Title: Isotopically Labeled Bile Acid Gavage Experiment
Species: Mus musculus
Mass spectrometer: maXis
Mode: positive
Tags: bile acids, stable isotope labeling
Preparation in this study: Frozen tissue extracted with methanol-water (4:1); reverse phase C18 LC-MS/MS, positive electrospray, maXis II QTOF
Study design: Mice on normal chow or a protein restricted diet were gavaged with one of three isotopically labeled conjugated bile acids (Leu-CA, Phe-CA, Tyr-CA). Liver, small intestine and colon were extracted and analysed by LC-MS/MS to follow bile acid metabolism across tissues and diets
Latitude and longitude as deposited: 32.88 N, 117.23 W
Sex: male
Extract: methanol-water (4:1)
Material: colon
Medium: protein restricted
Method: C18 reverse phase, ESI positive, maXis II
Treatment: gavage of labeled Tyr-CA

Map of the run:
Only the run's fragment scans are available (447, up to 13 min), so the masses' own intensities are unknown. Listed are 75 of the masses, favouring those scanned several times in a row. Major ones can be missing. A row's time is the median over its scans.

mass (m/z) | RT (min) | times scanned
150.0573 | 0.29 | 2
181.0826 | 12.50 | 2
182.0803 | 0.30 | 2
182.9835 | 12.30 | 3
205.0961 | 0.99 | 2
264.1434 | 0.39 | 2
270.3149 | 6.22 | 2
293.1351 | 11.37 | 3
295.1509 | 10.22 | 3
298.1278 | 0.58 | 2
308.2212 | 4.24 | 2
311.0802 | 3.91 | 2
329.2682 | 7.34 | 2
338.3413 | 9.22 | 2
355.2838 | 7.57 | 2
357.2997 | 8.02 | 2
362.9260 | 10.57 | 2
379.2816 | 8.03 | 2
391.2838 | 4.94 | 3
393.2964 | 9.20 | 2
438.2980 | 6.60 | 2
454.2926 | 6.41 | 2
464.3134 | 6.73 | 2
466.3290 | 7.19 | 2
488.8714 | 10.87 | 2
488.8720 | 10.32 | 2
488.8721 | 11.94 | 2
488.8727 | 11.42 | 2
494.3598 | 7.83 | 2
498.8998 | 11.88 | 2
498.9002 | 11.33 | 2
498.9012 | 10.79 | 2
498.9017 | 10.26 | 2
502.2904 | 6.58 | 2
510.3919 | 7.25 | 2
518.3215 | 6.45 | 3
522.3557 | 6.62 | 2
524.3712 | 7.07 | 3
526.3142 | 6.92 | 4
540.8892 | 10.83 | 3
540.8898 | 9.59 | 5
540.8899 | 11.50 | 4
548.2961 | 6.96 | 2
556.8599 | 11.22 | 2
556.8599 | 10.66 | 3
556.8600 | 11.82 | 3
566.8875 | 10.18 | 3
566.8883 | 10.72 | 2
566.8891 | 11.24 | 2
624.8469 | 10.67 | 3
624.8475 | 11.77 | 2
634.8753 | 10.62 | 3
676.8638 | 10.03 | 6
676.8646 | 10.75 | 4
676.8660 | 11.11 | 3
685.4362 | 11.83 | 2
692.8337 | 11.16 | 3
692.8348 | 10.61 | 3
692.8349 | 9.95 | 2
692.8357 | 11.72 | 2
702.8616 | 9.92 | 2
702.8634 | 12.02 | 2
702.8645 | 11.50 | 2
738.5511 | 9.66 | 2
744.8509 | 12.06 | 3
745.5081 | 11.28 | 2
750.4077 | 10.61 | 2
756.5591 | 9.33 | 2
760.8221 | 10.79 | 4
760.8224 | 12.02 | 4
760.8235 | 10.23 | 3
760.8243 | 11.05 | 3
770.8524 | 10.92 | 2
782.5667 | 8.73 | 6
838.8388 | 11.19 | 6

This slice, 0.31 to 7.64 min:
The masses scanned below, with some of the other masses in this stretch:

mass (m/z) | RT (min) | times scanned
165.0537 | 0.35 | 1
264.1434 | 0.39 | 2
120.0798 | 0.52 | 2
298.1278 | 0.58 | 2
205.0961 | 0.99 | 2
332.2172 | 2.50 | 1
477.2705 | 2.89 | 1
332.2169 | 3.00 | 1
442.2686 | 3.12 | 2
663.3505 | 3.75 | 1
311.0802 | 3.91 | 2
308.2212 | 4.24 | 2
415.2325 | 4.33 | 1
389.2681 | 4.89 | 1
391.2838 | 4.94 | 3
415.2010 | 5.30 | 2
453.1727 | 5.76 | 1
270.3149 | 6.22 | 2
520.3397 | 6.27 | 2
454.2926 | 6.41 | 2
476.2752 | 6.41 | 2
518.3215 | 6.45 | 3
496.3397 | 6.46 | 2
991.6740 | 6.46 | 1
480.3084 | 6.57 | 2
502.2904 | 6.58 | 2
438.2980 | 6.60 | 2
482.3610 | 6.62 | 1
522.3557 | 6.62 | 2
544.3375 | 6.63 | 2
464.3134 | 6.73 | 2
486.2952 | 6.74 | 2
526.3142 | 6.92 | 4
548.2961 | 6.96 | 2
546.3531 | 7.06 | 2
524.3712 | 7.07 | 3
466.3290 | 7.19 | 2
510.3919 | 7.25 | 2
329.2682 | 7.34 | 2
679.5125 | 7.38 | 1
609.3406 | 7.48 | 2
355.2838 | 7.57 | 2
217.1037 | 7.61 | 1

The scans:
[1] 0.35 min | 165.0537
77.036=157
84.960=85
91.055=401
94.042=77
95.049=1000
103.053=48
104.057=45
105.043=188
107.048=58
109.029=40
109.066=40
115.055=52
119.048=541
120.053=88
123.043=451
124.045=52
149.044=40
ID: Neutral losses: C2H2O to 123.043, CH2O2 to 119.048. Tentative formulas, best first: C9H9O3+ 0.87. Under C9H9O3+: fragment formulas: 123.043 C7H7O2+, 119.048 C8H7O+, 103.053 C8H7+, 95.049 C6H7O+, 91.055 C7H7+. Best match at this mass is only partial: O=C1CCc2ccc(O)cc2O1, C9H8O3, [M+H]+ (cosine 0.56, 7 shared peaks).

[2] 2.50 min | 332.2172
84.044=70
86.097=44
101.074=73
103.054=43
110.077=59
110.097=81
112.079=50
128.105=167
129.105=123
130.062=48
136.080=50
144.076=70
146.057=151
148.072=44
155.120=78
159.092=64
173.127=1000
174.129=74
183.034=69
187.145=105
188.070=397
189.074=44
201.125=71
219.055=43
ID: C15H30N3O5+; most likely C15H29N3O5 as [M+H]+. No structure assigned. This scan alone may not settle the call.
Chance of each structure for C15H29N3O5 [M+H]+: Thr-Val-Ile, CCC(C)C(NC(=O)C(NC(=O)C(N)C(C)O)C(C)C)C(=O)O: 17% | Thr-Val-Leu, CC(C)CC(NC(=O)C(NC(=O)C(N)C(C)O)C(C)C)C(=O)O: 16% | other: 67%
Assigned peaks: 84.044: C4H6NO+ | 86.097: C5H12N+ | 103.054: C8H7+ | 128.105: C7H14NO+ | 144.076: C5H10N3O2+ | 173.127: C8H17N2O2+

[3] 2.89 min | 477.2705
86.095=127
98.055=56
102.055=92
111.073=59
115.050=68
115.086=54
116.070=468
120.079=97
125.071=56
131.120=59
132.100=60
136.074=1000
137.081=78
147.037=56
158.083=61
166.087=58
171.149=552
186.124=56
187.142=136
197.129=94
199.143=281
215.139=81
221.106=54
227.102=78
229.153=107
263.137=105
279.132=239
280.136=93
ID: C24H37N4O6+; most likely C24H36N4O6 as [M+H]+. No structure assigned.
Chance of each structure for C24H36N4O6 [M+H]+: CC(C)C(N)C(=O)NC(C(=O)NC(Cc1ccc(O)cc1)C(=O)N1CCCC1C(=O)O)C(C)C (in silico): 22% | other: 78%
Assigned peaks: 86.095: C5H12N+ | 102.055: C4H8NO2+ | 115.050: C4H7N2O2+ | 115.086: C5H11N2O+ | 116.070: C5H10NO2+ | 120.079: C8H10N+ | 125.071: C6H9N2O+ | 136.074: C8H10NO+ | 171.149: C9H19N2O+ | 199.143: C10H19N2O2+ | 221.106: C15H13N2+ | 227.102: C10H15N2O4+ | 229.153: C11H21N2O3+ | 263.137: C14H19N2O3+ | 279.132: C14H19N2O4+

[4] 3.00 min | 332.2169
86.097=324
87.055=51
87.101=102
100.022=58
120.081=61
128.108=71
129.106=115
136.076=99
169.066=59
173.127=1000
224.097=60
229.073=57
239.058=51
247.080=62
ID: Best ion formula, uncertain: C15H30N3O5+.
Chance of each structure for C15H29N3O5 [M+H]+: Ser-Leu-Leu, CC(C)CC(NC(=O)C(CC(C)C)NC(=O)C(N)CO)C(=O)O: 15% | Ser-Ile-Ile, CCC(C)C(NC(=O)C(NC(=O)C(N)CO)C(C)CC)C(=O)O: 4% | Thr-Val-Leu, CC(C)CC(NC(=O)C(NC(=O)C(N)C(C)O)C(C)C)C(=O)O: 4% | Ser-Ile-Leu, CCC(C)C(NC(=O)C(N)CO)C(=O)NC(CC(C)C)C(=O)O: 4% | Ser-Leu-Ile, CCC(C)C(NC(=O)C(CC(C)C)NC(=O)C(N)CO)C(=O)O: 3% | other: 70%
Assigned peaks: 86.097: C5H12N+ | 87.055: C3H7N2O+ | 173.127: C8H17N2O2+

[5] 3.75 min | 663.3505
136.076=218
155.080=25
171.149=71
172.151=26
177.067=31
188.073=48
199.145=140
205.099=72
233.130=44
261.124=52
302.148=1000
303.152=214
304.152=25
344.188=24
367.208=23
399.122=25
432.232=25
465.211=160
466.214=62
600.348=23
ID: Likely Tynorphin, CC(C)C(N)C(=O)NC(C(=O)NC(Cc1ccc(O)cc1)C(=O)N1CCCC1C(=O)NC(Cc1c[nH]c2ccccc12)C(=O)O)C(C)C or a close isomer (C35H46N6O7, [M+H]+). Class: Polypeptides.
Assigned peaks: 136.076: C8H10NO+ | 233.130: C18H17+ | 302.148: C16H20N3O3+ | 465.211: C25H29N4O5+

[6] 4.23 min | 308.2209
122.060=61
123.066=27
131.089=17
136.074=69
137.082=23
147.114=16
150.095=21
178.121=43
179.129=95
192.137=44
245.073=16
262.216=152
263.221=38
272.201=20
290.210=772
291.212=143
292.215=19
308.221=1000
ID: C18H30NO3+; most likely C18H29NO3 as [M+H]+. No structure assigned. Class: Pyridines and derivatives.
Assigned peaks: 122.060: C7H8NO+ | 178.121: C11H16NO+ | 179.129: C11H17NO+• | 192.137: C12H18NO+ | 262.216: C17H28NO+ | 290.210: C18H28NO2+ | 308.221: C18H30NO3+ (precursor)

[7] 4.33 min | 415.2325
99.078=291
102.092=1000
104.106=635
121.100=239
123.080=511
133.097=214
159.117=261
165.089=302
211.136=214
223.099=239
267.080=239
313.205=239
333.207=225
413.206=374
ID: Low-mass fragments fit 123.080 C8H11O+, 121.100 C9H13+, 104.106 C5H14NO+. Often a marker: 104.106 (choline); isomers are possible.

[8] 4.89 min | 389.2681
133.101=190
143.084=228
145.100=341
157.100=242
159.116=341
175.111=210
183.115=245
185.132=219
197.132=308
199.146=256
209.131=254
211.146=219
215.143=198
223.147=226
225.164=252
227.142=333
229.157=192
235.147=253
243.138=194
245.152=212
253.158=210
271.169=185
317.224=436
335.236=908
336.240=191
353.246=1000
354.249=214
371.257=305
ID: Composition C24H37O4+; not identified further.
Assigned peaks: 133.101: C10H13+ | 143.084: C11H11+ | 145.100: C11H13+ | 157.100: C12H13+ | 159.116: C12H15+ | 175.111: C12H15O+ | 183.115: C14H15+ | 185.132: C14H17+ | 197.132: C15H17+ | 199.146: C15H19+ | 209.131: C16H17+ | 211.146: C16H19+ | 227.142: C16H19O+ | 229.157: C16H21O+ | 245.152: C16H21O2+ | 271.169: C18H23O2+ | 317.224: C24H29+ | 335.236: C24H31O+ | 353.246: C24H33O2+ | 371.257: C24H35O3+

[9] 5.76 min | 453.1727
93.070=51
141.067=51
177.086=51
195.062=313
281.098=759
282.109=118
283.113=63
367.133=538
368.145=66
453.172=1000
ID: C20H30NaO10+; most likely C20H30O10 as [M+Na]+. No structure assigned. Class: Carboxylic acids and derivatives.
Chance of each structure for C20H30O10 [M+Na]+: CC1CC(=O)OC(C)CC(=O)OC(C)CC(=O)OC(C)CC(=O)OC(C)CC(=O)O1: 51% | CCC1OC(=O)C(CC)OC(=O)C(CC)OC(=O)C(CC)OC(=O)C(CC)OC1=O: 4% | other: 45%
Assigned peaks: 93.070: C7H9+ | 195.062: C8H12NaO4+ | 281.098: C12H18NaO6+ | 283.113: C12H20NaO6+ | 367.133: C16H24NaO8+ | 453.172: C20H30NaO10+ (precursor)

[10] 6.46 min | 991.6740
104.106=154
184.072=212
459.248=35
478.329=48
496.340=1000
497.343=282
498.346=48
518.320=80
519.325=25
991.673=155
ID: Composition C48H101N2O14P2+; not identified further.
Assigned peaks: 104.106: C5H14NO+ | 184.072: C5H15NO4P+ | 478.329: C31H44NO3+ | 496.340: C31H46NO4+ | 518.320: C26H49NO7P+ | 991.673: C48H101N2O14P2+ (precursor)

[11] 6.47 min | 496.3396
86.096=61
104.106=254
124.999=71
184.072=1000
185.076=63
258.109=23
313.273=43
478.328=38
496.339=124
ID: Fragments are those of a lysophosphatidylcholine. Mass fits LPC 16:0, C24H50NO7P, as [M+H]+.
Assigned peaks: 86.096: C5H12N+ | 104.106: C5H14NO+ | 124.999: C2H6O4P+ | 184.072: C5H15NO4P+ | 496.339: C24H51NO7P+ (precursor)

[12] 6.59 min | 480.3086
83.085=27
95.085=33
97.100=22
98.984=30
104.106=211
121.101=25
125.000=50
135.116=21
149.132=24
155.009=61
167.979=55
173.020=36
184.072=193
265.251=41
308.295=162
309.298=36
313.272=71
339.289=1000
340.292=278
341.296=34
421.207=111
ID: Composition C23H47NO7P+; not identified further.

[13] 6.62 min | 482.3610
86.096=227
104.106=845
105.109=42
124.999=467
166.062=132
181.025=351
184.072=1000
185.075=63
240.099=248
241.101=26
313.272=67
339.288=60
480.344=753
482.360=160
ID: C24H52NO6P, [M+H]+: LPC O-16:0 or an isomer (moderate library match). Branching and the place of the chain on the backbone are not determined.
Assigned peaks: 86.096: C5H12N+ | 104.106: C5H14NO+ | 124.999: C2H6O4P+ | 166.062: C5H13NO3P+ | 184.072: C5H15NO4P+ | 482.360: C24H53NO6P+ (precursor)

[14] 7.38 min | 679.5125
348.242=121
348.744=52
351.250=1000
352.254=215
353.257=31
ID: [2M+Na]+ of MG 16:1, C19H36O4. Another ion of the same compound would help confirm this.
Assigned peaks: 351.250: C21H35O4+

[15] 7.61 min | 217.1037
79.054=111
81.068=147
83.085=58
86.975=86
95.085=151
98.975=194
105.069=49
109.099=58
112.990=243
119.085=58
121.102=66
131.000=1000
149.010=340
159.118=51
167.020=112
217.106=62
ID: Low-mass fragments fit 119.085 C9H11+, 79.054 C6H7+.

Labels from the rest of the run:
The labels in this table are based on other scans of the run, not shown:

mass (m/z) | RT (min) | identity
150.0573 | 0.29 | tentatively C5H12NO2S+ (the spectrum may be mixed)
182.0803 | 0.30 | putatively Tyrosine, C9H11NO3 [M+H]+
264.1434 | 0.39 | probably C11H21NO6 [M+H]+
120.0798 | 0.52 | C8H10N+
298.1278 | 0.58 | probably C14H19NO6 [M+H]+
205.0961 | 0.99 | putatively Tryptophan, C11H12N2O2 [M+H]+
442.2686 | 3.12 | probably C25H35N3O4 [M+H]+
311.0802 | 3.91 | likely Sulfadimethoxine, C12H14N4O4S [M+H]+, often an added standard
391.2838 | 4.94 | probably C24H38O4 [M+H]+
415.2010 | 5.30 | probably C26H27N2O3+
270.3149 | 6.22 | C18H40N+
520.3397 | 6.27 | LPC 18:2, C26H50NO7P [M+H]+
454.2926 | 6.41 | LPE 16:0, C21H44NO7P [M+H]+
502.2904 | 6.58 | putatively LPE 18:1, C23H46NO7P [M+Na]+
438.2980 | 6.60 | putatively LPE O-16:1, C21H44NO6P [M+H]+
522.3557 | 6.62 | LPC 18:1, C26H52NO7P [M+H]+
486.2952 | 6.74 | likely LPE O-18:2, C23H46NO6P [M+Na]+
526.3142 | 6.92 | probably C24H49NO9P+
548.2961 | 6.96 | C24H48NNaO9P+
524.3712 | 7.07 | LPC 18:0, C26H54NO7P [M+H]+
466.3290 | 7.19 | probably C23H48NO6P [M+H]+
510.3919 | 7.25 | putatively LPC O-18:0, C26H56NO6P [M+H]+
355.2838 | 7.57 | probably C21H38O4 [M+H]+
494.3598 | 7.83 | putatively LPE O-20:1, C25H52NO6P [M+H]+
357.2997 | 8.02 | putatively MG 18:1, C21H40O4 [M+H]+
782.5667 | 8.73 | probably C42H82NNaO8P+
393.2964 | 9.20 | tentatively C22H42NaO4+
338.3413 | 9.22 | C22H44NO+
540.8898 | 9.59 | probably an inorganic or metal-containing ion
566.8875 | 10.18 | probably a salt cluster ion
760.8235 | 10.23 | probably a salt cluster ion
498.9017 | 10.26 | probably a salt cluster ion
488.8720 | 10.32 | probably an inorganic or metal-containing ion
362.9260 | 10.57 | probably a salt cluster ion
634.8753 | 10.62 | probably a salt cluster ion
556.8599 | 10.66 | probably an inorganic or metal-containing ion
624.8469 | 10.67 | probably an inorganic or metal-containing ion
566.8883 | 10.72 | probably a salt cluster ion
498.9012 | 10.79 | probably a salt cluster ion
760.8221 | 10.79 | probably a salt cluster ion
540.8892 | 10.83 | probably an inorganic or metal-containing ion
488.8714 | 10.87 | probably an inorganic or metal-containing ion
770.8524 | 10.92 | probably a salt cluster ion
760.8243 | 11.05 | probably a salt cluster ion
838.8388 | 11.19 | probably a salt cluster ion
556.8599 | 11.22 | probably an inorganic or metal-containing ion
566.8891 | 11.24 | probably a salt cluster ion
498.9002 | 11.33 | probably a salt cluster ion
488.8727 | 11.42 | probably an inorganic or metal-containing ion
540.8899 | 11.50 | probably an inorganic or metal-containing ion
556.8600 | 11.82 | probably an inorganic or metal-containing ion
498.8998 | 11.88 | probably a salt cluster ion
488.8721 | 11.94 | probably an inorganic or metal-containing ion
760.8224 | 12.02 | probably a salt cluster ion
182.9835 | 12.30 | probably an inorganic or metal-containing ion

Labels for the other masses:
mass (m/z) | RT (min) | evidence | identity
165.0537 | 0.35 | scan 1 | unlabelled
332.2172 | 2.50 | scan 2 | probably C15H29N3O5 [M+H]+
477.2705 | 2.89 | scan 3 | probably C24H36N4O6 [M+H]+
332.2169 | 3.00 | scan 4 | tentatively C15H30N3O5+
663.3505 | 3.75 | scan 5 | likely Tynorphin or an isomer, C35H46N6O7 [M+H]+
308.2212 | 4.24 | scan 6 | probably C18H29NO3 [M+H]+
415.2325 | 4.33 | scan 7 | unlabelled
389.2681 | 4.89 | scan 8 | C24H37O4+
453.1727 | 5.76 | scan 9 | probably C20H30O10 [M+Na]+
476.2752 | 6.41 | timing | probably [M+Na]+ of the molecule that gives 454.2926 (LPE 16:0)
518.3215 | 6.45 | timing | probably [M+Na]+ of the molecule that gives 496.3397 (LPC 16:0)
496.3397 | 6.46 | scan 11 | LPC 16:0, C24H50NO7P [M+H]+
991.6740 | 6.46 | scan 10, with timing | probably [2M+H]+ of the molecule that gives 496.3397 (LPC 16:0)
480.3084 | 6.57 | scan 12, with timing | probably [M+H]+ of the molecule that gives 502.2904 (putatively LPE 18:1)
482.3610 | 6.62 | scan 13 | tentatively LPC O-16:0 or an isomer, C24H52NO6P [M+H]+
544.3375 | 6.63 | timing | probably [M+Na]+ of the molecule that gives 522.3557 (LPC 18:1)
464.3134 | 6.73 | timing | probably [M+H]+ of the molecule that gives 486.2952 (likely LPE O-18:2)
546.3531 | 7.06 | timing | probably [M+Na]+ of the molecule that gives 524.3712 (LPC 18:0)
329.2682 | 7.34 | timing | probably [M+H]+ of the molecule that gives 679.5125 (likely MG 16:1)
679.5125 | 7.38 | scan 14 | likely MG 16:1, C19H36O4 [2M+Na]+
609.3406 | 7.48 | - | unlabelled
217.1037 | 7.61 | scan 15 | unlabelled
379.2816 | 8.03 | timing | probably [M+Na]+ of the molecule that gives 357.2997 (putatively MG 18:1)
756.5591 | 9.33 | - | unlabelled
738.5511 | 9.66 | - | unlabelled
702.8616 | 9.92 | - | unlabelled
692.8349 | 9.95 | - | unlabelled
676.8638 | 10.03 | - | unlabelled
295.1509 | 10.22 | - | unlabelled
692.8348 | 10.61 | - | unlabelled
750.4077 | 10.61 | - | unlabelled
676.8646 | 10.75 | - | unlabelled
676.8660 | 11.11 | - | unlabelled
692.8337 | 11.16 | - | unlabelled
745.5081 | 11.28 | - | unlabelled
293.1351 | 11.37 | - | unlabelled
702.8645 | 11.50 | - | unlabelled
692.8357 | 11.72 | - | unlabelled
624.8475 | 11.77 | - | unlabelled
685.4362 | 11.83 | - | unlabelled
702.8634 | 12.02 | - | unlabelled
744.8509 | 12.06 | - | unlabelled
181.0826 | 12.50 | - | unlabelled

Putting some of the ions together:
- At 6.41 min, 2 masses probably come from one molecule, LPE 16:0 (C21H44NO7P): 454.2926 [M+H]+ and 476.2752 [M+Na]+.
- At 6.46 min, 3 masses probably come from one molecule, LPC 16:0 (C24H50NO7P): 496.3397 [M+H]+, 518.3215 [M+Na]+ and 991.6740 [2M+H]+.
- At 6.58 min, 2 masses probably come from one molecule, putatively LPE 18:1 (C23H46NO7P): 502.2904 [M+Na]+ and 480.3084 [M+H]+.
- At 6.62 min, 2 masses probably come from one molecule, LPC 18:1 (C26H52NO7P): 522.3557 [M+H]+ and 544.3375 [M+Na]+.
- At 6.74 min, 2 masses probably come from one molecule, likely LPE O-18:2 (C23H46NO6P): 486.2952 [M+Na]+ and 464.3134 [M+H]+.
- At 7.07 min, 2 masses probably come from one molecule, LPC 18:0 (C26H54NO7P): 524.3712 [M+H]+ and 546.3531 [M+Na]+.
- At 7.38 min, 2 masses probably come from one molecule, likely MG 16:1 (C19H36O4): 679.5125 [2M+Na]+ and 329.2682 [M+H]+.
- At 8.02 min, 2 masses probably come from one molecule, putatively MG 18:1 (C21H40O4): 357.2997 [M+H]+ and 379.2816 [M+Na]+.